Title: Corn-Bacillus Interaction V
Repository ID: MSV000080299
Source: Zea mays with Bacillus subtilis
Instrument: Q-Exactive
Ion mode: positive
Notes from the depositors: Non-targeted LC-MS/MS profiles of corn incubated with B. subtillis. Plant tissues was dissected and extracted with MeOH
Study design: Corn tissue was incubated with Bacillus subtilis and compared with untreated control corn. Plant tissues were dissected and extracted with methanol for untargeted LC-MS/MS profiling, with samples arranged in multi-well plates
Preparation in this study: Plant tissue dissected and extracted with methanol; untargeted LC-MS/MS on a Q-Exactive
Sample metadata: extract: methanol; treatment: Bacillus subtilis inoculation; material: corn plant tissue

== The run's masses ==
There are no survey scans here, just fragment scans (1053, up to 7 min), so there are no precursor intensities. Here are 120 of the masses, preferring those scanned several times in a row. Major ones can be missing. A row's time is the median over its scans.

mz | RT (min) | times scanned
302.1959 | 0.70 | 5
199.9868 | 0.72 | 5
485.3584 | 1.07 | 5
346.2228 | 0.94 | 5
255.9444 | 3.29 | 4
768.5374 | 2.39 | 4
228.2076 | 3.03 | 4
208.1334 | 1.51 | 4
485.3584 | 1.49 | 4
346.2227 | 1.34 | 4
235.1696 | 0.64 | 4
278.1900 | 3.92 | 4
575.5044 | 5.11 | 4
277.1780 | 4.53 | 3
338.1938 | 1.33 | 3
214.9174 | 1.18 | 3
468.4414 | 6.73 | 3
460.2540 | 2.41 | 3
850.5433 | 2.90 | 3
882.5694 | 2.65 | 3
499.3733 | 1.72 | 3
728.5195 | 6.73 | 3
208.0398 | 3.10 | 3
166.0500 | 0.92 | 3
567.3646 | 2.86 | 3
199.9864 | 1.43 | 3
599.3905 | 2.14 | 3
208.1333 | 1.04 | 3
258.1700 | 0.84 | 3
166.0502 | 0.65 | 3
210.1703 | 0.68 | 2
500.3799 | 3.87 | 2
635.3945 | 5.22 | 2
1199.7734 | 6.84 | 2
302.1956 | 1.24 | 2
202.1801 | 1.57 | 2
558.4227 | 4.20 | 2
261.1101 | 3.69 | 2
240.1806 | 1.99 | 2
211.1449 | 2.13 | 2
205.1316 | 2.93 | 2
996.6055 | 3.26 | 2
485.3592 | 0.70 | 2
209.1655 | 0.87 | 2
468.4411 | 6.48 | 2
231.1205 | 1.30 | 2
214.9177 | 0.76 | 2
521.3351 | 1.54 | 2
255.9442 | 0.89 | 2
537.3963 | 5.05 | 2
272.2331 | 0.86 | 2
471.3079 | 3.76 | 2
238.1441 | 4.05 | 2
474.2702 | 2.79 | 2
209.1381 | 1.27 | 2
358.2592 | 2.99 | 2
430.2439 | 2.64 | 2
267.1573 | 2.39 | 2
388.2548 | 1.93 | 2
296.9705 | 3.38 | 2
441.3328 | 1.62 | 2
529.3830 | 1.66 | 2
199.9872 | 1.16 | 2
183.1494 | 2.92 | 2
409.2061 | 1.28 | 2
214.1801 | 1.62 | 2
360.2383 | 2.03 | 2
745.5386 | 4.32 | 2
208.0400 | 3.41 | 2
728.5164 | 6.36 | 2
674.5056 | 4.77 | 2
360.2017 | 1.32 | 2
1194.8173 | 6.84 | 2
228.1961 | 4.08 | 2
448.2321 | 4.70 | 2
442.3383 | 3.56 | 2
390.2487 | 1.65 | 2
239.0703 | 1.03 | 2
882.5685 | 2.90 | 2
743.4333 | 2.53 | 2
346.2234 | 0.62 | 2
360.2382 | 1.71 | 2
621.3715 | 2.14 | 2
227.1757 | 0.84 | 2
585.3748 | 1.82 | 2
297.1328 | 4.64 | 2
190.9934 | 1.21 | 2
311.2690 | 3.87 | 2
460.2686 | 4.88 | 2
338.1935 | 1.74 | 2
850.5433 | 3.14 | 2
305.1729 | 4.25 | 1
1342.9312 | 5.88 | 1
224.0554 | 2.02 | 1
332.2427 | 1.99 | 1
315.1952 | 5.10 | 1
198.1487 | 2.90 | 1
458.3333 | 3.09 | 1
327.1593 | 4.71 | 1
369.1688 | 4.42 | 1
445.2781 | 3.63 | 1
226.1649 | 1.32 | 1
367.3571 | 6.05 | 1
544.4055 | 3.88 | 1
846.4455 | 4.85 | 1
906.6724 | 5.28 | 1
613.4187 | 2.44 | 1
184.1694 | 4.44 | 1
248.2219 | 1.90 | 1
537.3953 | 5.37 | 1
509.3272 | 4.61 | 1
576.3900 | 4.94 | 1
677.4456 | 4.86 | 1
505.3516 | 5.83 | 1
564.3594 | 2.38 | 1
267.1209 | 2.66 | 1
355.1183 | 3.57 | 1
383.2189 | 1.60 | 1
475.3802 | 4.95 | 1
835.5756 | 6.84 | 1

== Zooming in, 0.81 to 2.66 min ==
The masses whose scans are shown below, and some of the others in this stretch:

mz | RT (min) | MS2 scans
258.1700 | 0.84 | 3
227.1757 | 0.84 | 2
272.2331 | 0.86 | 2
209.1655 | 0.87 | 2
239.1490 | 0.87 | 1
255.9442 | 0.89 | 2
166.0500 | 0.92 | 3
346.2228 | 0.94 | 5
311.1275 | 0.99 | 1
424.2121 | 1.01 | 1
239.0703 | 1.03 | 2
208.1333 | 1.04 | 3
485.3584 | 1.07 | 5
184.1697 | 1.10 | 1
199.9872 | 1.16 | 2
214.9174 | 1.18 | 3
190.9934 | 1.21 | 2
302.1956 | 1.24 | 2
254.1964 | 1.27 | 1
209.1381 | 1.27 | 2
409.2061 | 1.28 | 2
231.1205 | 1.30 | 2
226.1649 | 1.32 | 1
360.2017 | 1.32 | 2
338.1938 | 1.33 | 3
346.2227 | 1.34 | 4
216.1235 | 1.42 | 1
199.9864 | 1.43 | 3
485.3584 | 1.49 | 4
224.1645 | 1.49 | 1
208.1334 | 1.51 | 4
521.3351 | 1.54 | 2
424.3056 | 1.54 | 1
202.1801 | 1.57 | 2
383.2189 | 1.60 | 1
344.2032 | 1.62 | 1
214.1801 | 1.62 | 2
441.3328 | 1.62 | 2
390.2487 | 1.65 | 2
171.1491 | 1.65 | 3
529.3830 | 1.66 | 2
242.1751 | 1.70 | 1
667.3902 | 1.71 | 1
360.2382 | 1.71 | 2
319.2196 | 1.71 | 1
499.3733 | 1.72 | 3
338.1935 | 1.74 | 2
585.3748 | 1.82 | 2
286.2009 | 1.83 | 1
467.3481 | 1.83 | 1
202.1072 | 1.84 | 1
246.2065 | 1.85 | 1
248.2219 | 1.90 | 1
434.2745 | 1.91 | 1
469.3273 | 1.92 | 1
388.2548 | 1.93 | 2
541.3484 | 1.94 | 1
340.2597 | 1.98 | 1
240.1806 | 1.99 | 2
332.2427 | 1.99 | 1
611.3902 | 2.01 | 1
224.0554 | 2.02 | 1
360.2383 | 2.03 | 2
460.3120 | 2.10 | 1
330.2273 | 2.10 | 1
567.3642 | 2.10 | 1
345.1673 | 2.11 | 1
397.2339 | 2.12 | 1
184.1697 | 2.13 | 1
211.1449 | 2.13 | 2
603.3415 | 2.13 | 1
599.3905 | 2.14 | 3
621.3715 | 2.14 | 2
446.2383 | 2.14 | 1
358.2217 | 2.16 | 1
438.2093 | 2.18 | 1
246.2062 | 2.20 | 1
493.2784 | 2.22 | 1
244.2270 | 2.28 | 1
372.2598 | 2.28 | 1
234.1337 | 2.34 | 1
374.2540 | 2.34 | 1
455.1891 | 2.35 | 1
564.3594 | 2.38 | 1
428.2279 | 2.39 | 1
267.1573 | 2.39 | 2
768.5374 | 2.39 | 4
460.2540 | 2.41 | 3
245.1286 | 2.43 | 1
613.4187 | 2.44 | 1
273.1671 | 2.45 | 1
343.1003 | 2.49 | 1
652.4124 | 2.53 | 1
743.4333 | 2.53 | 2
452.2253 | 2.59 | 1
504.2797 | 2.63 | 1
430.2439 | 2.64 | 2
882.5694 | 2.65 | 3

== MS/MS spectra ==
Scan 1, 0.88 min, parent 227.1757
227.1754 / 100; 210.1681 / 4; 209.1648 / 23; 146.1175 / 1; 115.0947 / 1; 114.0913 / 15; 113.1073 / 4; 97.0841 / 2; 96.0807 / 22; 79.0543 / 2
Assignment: Composition C12H23N2O2+; not identified further. (p = 0.99).
Annotated peaks:
  m/z 227.1754 C12H23N2O2+ precursor
  m/z 209.1648 C12H21N2O+ (loss of H2O)
  m/z 146.1175 C7H16NO2+ (loss of C5H7N)
  m/z 114.0913 C6H12NO+
  m/z 113.1073 C6H13N2+
  m/z 96.0807 C6H10N+
  m/z 79.0543 C6H7+

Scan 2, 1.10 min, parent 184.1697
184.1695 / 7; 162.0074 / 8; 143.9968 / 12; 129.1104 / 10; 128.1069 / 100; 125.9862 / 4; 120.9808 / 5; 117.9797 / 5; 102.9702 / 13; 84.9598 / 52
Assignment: Ion formula probably C11H22NO+. (p = 0.63).
Annotated peaks:
  m/z 184.1695 C11H22NO+ precursor
  m/z 128.1069 C7H14NO+ (loss of C4H8)

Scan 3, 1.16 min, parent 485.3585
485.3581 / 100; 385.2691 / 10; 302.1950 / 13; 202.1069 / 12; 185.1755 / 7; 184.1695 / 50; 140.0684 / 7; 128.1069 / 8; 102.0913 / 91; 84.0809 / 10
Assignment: C26H49N2O6+; most likely C26H48N2O6 as [M+H]+. No structure assigned. (p = 0.97). Likely class: Piperidines.
Structure candidates for C26H48N2O6 [M+H]+, most likely first:
  CC1(C)CC(OC(=O)CCC(=O)OC2CC(C)(C)N(CCO)C(C)(C)C2)CC(C)(C)N1CCO 49%
  CCON1C(C)(C)CC(OC(=O)CCC(=O)OC2CC(C)(C)N(OCC)C(C)(C)C2)CC1(C)C 5%
  other 46%
Annotated peaks:
  m/z 485.3581 C26H49N2O6+ precursor
  m/z 385.2691 C20H37N2O5+
  m/z 302.1950 C15H28NO5+
  m/z 202.1069 C9H16NO4+
  m/z 184.1695 C11H22NO+
  m/z 128.1069 C7H14NO+
  m/z 102.0913 C5H12NO+
  m/z 84.0809 C5H10N+

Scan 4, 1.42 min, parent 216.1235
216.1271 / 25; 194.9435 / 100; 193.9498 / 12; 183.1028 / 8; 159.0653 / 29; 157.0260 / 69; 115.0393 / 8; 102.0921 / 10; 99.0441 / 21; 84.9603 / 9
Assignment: Composition C10H18NO4+; not identified further. A better scan would help confirm this. Much of the strong signal is not assigned to this ion.

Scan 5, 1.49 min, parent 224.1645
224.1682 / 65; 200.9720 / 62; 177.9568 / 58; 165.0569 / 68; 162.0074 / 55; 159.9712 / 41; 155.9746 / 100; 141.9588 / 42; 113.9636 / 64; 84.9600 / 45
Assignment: No confident match or formula.

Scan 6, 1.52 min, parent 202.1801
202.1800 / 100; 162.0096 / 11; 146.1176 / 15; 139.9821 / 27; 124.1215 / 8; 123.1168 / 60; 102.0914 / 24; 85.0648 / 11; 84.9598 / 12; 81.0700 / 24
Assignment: Composition C11H24NO2+; not identified further. (p = 1.00).
Structure candidates for C11H23NO2 [M+H]+, most likely first:
  4-Hydroxy-1-(2-hydroxyethyl)-2,2,6,6-tetramethylpiperidine, CC1(C)CC(O)CC(C)(C)N1CCO 13%
  other 87%
Annotated peaks:
  m/z 202.1800 C11H24NO2+ precursor
  m/z 146.1176 C7H16NO2+ (loss of C4H8)
  m/z 102.0914 C5H12NO+
  m/z 85.0648 C5H9O+
  m/z 81.0700 C6H9+

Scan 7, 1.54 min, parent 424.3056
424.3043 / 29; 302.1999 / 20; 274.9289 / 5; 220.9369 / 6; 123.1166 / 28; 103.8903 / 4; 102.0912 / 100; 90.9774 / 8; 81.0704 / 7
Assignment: C24H42NO5+; most likely C24H41NO5 as [M+H]+. No structure assigned. (p = 0.88).
Annotated peaks:
  m/z 424.3043 C24H42NO5+ precursor
  m/z 102.0912 C5H12NO+
  m/z 81.0704 C6H9+

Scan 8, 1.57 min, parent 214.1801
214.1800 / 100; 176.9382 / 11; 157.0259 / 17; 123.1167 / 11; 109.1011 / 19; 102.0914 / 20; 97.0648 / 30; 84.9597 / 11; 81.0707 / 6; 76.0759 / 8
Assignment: Composition C12H24NO2+; not identified further. (p = 0.94).
Annotated peaks:
  m/z 214.1800 C12H24NO2+ precursor
  m/z 109.1011 C8H13+
  m/z 97.0648 C6H9O+
  m/z 81.0707 C6H9+

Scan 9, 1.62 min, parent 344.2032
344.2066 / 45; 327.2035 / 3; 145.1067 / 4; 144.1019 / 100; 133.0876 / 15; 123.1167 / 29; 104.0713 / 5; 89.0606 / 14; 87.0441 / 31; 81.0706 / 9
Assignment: Low-mass fragments fit 144.1019 C7H14NO2+, 87.0441 C4H7O2+.

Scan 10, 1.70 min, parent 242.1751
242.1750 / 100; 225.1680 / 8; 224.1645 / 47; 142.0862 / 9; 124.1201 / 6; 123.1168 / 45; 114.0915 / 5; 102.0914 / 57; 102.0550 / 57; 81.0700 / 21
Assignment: C13H24NO3+; most likely C13H23NO3 as [M+H]+. No structure assigned. (p = 0.88).
Annotated peaks:
  m/z 242.1750 C13H24NO3+ precursor
  m/z 224.1645 C13H22NO2+ (loss of H2O)
  m/z 142.0862 C7H12NO2+
  m/z 114.0915 C6H12NO+
  m/z 102.0914 C5H12NO+
  m/z 102.0550 C4H8NO2+
  m/z 81.0700 C6H9+

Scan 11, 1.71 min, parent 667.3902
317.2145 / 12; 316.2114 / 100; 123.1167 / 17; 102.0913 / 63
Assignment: Low-mass fragments fit 102.0913 C5H12NO+.

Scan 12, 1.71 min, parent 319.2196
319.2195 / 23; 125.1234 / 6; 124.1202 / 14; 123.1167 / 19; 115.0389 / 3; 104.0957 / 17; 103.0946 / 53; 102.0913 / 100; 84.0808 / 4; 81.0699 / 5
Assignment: Low-mass fragments fit 102.0913 C5H12NO+, 81.0699 C6H9+.

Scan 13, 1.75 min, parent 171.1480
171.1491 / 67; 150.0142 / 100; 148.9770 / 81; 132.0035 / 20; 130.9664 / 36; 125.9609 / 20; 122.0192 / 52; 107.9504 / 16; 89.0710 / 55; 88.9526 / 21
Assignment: Low-mass fragments fit 89.0710 C3H9N2O+.

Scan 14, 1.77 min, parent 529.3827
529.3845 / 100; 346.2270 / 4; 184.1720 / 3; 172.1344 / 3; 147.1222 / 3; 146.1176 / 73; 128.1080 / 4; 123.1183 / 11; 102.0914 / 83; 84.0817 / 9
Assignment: C28H53N2O7+; most likely C28H52N2O7 as [M+H]+. No structure assigned. (p = 0.93).
Annotated peaks:
  m/z 529.3845 C28H53N2O7+ precursor
  m/z 146.1176 C7H16NO2+
  m/z 128.1080 C7H14NO+
  m/z 102.0914 C5H12NO+
  m/z 84.0817 C5H10N+

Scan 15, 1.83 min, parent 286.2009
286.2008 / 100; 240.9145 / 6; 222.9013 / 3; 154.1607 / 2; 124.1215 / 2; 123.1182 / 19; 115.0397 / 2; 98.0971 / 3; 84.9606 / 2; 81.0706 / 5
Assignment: Low-mass fragments fit 98.0971 C6H12N+.

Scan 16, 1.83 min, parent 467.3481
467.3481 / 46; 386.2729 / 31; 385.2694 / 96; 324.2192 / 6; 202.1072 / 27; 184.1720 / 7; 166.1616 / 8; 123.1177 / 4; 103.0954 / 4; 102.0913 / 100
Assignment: Ion formula probably C26H47N2O5+. Another ion of the same compound would help confirm this. (p = 0.57).
Annotated peaks:
  m/z 467.3481 C26H47N2O5+ precursor
  m/z 385.2694 C20H37N2O5+ (loss of C6H10)
  m/z 202.1072 C9H16NO4+
  m/z 102.0913 C5H12NO+

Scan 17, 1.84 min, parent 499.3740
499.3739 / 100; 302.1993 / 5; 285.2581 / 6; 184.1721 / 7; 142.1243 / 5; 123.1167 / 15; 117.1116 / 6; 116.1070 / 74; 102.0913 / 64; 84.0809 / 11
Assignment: C27H51N2O6+; most likely C27H50N2O6 as [M+H]+. No structure assigned. (p = 0.97).
Annotated peaks:
  m/z 499.3739 C27H51N2O6+ precursor
  m/z 116.1070 C6H14NO+
  m/z 102.0913 C5H12NO+
  m/z 84.0809 C5H10N+

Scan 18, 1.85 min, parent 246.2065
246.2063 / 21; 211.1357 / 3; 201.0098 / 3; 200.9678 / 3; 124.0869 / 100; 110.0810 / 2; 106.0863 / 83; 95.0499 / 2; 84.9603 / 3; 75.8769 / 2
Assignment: Low-mass fragments fit 106.0863 C4H12NO2+.

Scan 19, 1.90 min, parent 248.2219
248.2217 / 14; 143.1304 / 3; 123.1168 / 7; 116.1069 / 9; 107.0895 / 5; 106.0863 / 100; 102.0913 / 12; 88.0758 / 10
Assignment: C13H30NO3+; most likely C13H29NO3 as [M+H]+. No structure assigned. (p = 0.79).
Annotated peaks:
  m/z 248.2217 C13H30NO3+ precursor
  m/z 116.1069 C6H14NO+
  m/z 106.0863 C4H12NO2+
  m/z 102.0913 C5H12NO+
  m/z 88.0758 C4H10NO+

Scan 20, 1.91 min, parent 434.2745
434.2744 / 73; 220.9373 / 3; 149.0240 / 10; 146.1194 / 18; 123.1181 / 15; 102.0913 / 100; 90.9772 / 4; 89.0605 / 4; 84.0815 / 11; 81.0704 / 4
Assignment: Low-mass fragments fit 102.0913 C5H12NO+. Formula candidates: C21H40NO8+ 0.18.

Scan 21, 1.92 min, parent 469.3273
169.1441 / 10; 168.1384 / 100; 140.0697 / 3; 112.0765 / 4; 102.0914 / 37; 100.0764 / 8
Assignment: Low-mass fragments fit 168.1384 C10H18NO+, 102.0914 C5H12NO+.

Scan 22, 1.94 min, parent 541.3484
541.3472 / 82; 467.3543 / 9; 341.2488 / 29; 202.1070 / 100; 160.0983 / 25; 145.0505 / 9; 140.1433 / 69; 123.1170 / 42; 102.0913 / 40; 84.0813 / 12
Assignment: Ion formula probably C28H49N2O8+. (p = 0.51).
Annotated peaks:
  m/z 541.3472 C28H49N2O8+ precursor
  m/z 202.1070 C9H16NO4+
  m/z 140.1433 C9H18N+
  m/z 102.0913 C5H12NO+
  m/z 84.0813 C5H10N+

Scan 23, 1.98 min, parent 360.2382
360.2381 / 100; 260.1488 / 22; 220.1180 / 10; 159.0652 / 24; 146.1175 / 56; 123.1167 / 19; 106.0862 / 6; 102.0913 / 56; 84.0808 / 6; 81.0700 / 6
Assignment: C18H34NO6+; most likely C18H33NO6 as [M+H]+. No structure assigned. (p = 0.99). Likely class: Fatty Acyls.
Structure candidates for C18H33NO6 [M+H]+, most likely first:
  COC(=O)CCC(=O)OCCOCCN1C(C)(C)CC(O)CC1(C)C (in silico) 13%
  COC(=O)CCC(=O)OC1CC(C)(C)N(OCC(C)(C)O)C(C)(C)C1 7%
  other 80%
Annotated peaks:
  m/z 360.2381 C18H34NO6+ precursor
  m/z 260.1488 C12H22NO5+
  m/z 220.1180 C9H18NO5+
  m/z 159.0652 C7H11O4+
  m/z 146.1175 C7H16NO2+
  m/z 106.0862 C4H12NO2+
  m/z 102.0913 C5H12NO+
  m/z 84.0808 C5H10N+
  m/z 81.0700 C6H9+

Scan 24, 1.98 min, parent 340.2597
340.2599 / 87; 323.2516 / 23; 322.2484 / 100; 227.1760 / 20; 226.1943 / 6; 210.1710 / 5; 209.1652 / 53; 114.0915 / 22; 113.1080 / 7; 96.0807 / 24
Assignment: Likely O=C1CCCCCNC(=O)CCCCCNC(=O)CCCCCN1 (C18H33N3O3, [M+H]+). (p = 0.73).
Structure candidates for C18H33N3O3 [M+H]+, most likely first:
  O=C1CCCCCNC(=O)CCCCCNC(=O)CCCCCN1 73%
  other 27%
Annotated peaks:
  m/z 340.2599 C18H34N3O3+ precursor
  m/z 322.2484 C18H32N3O2+ (loss of H2O)
  m/z 227.1760 C12H23N2O2+
  m/z 209.1652 C12H21N2O+
  m/z 114.0915 C6H12NO+
  m/z 113.1080 C6H13N2+
  m/z 96.0807 C6H10N+

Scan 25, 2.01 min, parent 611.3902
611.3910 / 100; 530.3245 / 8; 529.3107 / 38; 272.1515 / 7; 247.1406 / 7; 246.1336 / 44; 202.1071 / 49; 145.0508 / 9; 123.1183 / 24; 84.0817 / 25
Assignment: Low-mass fragments fit 145.0508 C7H5N4+. Formula candidates: C32H55N2O9+ 0.24.

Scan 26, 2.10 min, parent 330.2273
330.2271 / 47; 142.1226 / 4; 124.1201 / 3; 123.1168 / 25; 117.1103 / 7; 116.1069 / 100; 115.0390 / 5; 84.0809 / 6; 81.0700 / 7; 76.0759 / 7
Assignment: C17H32NO5+; most likely C17H31NO5 as [M+H]+. No structure assigned. (p = 0.97). Likely class: Fatty Acyls.
Structure candidates for C17H31NO5 [M+H]+, most likely first:
  COCCN1C(C)(C)CC(OC(=O)CCCC(=O)O)CC1(C)C (in silico) 9%
  COCCN1C(C)(C)CC(OC(=O)CCC(=O)OC)CC1(C)C (in silico) 6%
  other 85%
Annotated peaks:
  m/z 330.2271 C17H32NO5+ precursor
  m/z 142.1226 C8H16NO+
  m/z 116.1069 C6H14NO+
  m/z 115.0390 C5H7O3+
  m/z 84.0809 C5H10N+
  m/z 81.0700 C6H9+
  m/z 76.0759 C3H10NO+

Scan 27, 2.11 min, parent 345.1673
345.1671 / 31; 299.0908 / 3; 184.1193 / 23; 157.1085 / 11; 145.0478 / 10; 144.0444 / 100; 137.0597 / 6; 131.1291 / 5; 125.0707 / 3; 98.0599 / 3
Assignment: C16H21N6O3+; most likely C16H20N6O3 as [M+H]+. No structure assigned. (p = 0.99). Likely class: Indoles and derivatives.
Structure candidates for C16H20N6O3 [M+H]+, most likely first:
  N=C(NO)C(=N)NCCCCNC(=O)C(=O)c1c[nH]c2ccccc12 (in silico) 13%
  N=C(N)NCCCCNC(=O)C(=NO)C(=O)c1c[nH]c2ccccc12 (in silico) 6%
  other 81%
Annotated peaks:
  m/z 345.1671 C16H21N6O3+ precursor
  m/z 184.1193 C7H14N5O+
  m/z 157.1085 C6H13N4O+
  m/z 144.0444 C9H6NO+
  m/z 137.0597 C8H9O2+
  m/z 131.1291 C5H15N4+

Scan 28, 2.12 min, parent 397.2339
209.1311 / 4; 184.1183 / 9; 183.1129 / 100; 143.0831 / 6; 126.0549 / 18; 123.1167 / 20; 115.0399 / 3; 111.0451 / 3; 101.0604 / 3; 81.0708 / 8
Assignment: Low-mass fragments fit 126.0549 C6H8NO2+. Formula candidates: C20H33N2O6+ 0.16.

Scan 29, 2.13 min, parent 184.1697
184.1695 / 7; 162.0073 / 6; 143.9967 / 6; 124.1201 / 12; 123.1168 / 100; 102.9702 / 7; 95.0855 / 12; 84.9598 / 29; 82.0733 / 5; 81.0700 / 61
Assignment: Composition C11H22NO+; not identified further. (p = 0.99).
Annotated peaks:
  m/z 184.1695 C11H22NO+ precursor
  m/z 95.0855 C7H11+ (loss of C4H11NO)
  m/z 81.0700 C6H9+

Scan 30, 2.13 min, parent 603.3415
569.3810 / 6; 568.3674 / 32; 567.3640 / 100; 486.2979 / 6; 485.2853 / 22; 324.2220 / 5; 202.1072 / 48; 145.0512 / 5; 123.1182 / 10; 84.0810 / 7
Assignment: Neutral losses: HCl to 567.3640. Low-mass fragments fit 84.0810 C5H10N+.

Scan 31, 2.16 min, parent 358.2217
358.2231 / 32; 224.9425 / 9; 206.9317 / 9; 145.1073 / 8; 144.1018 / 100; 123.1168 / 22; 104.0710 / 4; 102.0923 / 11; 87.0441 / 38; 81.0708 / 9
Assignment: Low-mass fragments fit 144.1018 C7H14NO2+, 87.0441 C4H7O2+. Formula candidates: C18H32NO6+ 0.38.

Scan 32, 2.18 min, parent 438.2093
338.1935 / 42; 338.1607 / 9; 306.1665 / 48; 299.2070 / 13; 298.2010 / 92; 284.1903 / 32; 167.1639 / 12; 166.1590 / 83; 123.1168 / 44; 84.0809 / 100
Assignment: C20H33NNaO8+; most likely C20H33NO8 as [M+Na]+. No structure assigned. (p = 0.97).
Annotated peaks:
  m/z 338.1935 C16H29NNaO5+
  m/z 338.1607 C17H24NO6+
  m/z 306.1665 C15H25NNaO4+
  m/z 298.2010 C16H28NO4+
  m/z 166.1590 C11H20N+
  m/z 84.0809 C5H10N+

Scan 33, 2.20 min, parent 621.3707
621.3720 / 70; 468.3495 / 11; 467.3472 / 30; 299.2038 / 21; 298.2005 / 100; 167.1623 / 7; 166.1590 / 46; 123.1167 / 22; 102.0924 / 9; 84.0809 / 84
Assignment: Low-mass fragments fit 166.1590 C11H20N+, 84.0809 C5H10N+. Often a marker: 84.0809 (lysine or pipecolate immonium); isomers are possible.

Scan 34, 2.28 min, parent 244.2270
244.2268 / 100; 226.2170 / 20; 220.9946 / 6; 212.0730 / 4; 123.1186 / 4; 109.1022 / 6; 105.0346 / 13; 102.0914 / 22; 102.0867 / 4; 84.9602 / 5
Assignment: Composition C14H30NO2+; not identified further.

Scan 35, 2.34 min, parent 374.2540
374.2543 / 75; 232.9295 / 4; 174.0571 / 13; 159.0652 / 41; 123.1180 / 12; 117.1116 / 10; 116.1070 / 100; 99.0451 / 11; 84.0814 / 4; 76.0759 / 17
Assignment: Ion formula probably C19H36NO6+. (p = 0.51).
Annotated peaks:
  m/z 374.2543 C19H36NO6+ precursor
  m/z 159.0652 C7H11O4+
  m/z 116.1070 C6H14NO+
  m/z 84.0814 C5H10N+
  m/z 76.0759 C3H10NO+

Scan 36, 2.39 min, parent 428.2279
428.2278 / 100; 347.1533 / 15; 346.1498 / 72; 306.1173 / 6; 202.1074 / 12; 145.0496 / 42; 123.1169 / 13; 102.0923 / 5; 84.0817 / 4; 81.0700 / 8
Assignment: Formula candidates: C21H34NO8+ 0.57. If C21H34NO8+: assigned ions: 346.1498 C15H24NO8+, 306.1173 C12H20NO8+, 202.1074 C9H16NO4+, 145.0496 C6H9O4+, 81.0700 C6H9+.

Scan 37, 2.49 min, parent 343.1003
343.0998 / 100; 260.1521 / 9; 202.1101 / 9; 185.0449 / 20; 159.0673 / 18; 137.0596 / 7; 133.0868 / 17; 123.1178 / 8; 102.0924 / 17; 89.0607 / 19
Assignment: Unassigned.

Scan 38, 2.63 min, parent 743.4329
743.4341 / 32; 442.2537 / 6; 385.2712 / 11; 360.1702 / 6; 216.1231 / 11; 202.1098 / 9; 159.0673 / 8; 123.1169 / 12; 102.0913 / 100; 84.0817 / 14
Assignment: Low-mass fragments fit 102.0913 C5H12NO+.

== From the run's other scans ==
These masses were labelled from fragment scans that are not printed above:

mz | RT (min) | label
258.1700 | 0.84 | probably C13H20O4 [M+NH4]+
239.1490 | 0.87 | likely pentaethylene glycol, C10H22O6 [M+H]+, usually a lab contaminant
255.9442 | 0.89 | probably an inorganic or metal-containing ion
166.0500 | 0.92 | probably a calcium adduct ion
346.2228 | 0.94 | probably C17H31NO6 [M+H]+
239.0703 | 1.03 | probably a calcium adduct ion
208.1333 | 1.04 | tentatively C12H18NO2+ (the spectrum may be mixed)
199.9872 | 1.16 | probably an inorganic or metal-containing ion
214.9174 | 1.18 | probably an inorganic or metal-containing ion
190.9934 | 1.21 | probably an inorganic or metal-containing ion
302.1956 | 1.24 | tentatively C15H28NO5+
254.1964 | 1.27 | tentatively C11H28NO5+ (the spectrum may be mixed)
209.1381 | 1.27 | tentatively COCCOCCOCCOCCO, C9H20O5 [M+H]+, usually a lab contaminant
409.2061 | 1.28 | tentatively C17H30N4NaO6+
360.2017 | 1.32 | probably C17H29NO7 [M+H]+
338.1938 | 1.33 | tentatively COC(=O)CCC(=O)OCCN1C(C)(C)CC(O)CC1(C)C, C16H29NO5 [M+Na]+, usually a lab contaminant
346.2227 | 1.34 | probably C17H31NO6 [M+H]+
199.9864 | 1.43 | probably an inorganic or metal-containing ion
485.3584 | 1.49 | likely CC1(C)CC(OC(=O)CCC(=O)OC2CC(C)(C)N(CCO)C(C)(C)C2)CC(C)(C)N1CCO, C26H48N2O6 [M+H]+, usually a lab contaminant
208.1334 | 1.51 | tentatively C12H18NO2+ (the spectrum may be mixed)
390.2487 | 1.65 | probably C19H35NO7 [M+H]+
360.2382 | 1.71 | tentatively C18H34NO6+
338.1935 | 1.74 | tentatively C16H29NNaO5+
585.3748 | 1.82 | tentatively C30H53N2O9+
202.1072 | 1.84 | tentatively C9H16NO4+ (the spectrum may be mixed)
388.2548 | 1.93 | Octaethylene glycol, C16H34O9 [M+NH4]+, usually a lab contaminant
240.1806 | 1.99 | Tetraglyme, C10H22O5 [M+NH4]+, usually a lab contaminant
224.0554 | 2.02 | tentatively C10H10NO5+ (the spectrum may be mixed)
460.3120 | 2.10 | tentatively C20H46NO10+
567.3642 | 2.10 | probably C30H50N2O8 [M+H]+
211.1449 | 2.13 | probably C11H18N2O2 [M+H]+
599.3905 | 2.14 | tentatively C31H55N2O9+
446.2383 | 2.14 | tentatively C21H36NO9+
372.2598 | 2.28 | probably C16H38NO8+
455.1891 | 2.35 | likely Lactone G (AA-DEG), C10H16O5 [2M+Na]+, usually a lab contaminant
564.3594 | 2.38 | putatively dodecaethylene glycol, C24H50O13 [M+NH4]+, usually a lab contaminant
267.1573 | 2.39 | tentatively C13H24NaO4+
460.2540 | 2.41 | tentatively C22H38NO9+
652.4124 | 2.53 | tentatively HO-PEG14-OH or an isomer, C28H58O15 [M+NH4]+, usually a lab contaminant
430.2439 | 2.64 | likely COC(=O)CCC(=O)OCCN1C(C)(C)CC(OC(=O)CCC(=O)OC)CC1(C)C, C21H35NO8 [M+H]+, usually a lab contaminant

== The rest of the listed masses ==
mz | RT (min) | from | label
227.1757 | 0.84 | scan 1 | C12H23N2O2+
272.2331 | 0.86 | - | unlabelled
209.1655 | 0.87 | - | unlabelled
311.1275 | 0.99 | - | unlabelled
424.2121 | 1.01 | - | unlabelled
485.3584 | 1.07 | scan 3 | probably C26H48N2O6 [M+H]+
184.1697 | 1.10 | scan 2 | tentatively C11H22NO+
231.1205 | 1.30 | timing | probably [M+Na]+ of the molecule that gives 209.1381 (tentatively COCCOCCOCCOCCO), usually a lab contaminant
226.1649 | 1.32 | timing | probably [M+NH4]+ of the molecule that gives 209.1381 (tentatively COCCOCCOCCOCCO), usually a lab contaminant
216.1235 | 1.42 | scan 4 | probably C10H18NO4+ (the spectrum may be mixed)
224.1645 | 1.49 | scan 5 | unlabelled
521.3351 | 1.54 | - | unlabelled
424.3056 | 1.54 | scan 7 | probably C24H41NO5 [M+H]+
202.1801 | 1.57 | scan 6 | C11H24NO2+
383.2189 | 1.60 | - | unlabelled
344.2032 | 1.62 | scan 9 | unlabelled
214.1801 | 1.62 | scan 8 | C12H24NO2+
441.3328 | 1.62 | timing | probably [M+NH4]+ of the molecule that gives 424.3056 (C24H41NO5)
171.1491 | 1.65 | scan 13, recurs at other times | unlabelled (perhaps background, or a peak's tail)
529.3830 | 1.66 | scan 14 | probably C28H52N2O7 [M+H]+
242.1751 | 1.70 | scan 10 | probably C13H23NO3 [M+H]+
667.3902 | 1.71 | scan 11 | unlabelled
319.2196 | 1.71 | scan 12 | unlabelled
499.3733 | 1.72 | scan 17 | probably C27H50N2O6 [M+H]+
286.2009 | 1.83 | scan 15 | unlabelled
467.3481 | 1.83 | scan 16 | tentatively C26H47N2O5+
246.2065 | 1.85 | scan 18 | unlabelled
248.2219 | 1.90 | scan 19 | probably C13H29NO3 [M+H]+
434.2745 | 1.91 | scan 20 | unlabelled
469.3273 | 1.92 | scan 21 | unlabelled
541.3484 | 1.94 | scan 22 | tentatively C28H49N2O8+
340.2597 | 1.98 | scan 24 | likely O=C1CCCCCNC(=O)CCCCCNC(=O)CCCCCN1, C18H33N3O3 [M+H]+, usually a lab contaminant
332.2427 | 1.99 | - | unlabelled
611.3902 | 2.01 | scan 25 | unlabelled
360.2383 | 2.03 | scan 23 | probably C18H33NO6 [M+H]+
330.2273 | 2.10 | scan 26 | probably C17H31NO5 [M+H]+
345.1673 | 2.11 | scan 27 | probably C16H20N6O3 [M+H]+
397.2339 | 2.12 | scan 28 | unlabelled
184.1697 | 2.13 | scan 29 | C11H22NO+
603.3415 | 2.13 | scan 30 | unlabelled
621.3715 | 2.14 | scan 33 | unlabelled
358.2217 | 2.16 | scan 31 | unlabelled
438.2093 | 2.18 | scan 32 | probably C20H33NO8 [M+Na]+
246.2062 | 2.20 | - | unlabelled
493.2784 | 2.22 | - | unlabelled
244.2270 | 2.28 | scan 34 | probably C14H30NO2+
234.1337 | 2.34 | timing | probably [M+NH4]+ of the molecule that gives 455.1891 (likely Lactone G (AA-DEG)), usually a lab contaminant
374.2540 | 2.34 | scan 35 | tentatively C19H36NO6+
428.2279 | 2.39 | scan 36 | unlabelled
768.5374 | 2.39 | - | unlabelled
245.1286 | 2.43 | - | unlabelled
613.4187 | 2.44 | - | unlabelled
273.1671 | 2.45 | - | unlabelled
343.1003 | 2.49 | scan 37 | unlabelled
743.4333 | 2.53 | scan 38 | unlabelled
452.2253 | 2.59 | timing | probably [M+Na]+ of the molecule that gives 430.2439 (C21H35NO8), usually a lab contaminant
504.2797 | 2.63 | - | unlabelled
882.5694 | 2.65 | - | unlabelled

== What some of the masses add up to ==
- At 1.27 min, 3 masses probably come from one molecule, tentatively COCCOCCOCCOCCO (C9H20O5), usually a lab contaminant: 209.1381 [M+H]+, 231.1205 [M+Na]+ and 226.1649 [M+NH4]+.
- At 1.54 min, 2 masses probably come from one molecule, C24H41NO5: 424.3056 [M+H]+ and 441.3328 [M+NH4]+.
- At 2.35 min, 2 masses probably come from one molecule, likely Lactone G (AA-DEG) (C10H16O5), usually a lab contaminant: 455.1891 [2M+Na]+ and 234.1337 [M+NH4]+.
- At 2.64 min, 2 masses probably come from one molecule, likely COC(=O)CCC(=O)OCCN1C(C)(C)CC(OC(=O)CCC(=O)OC)CC1(C)C (C21H35NO8), usually a lab contaminant: 430.2439 [M+H]+ and 452.2253 [M+Na]+.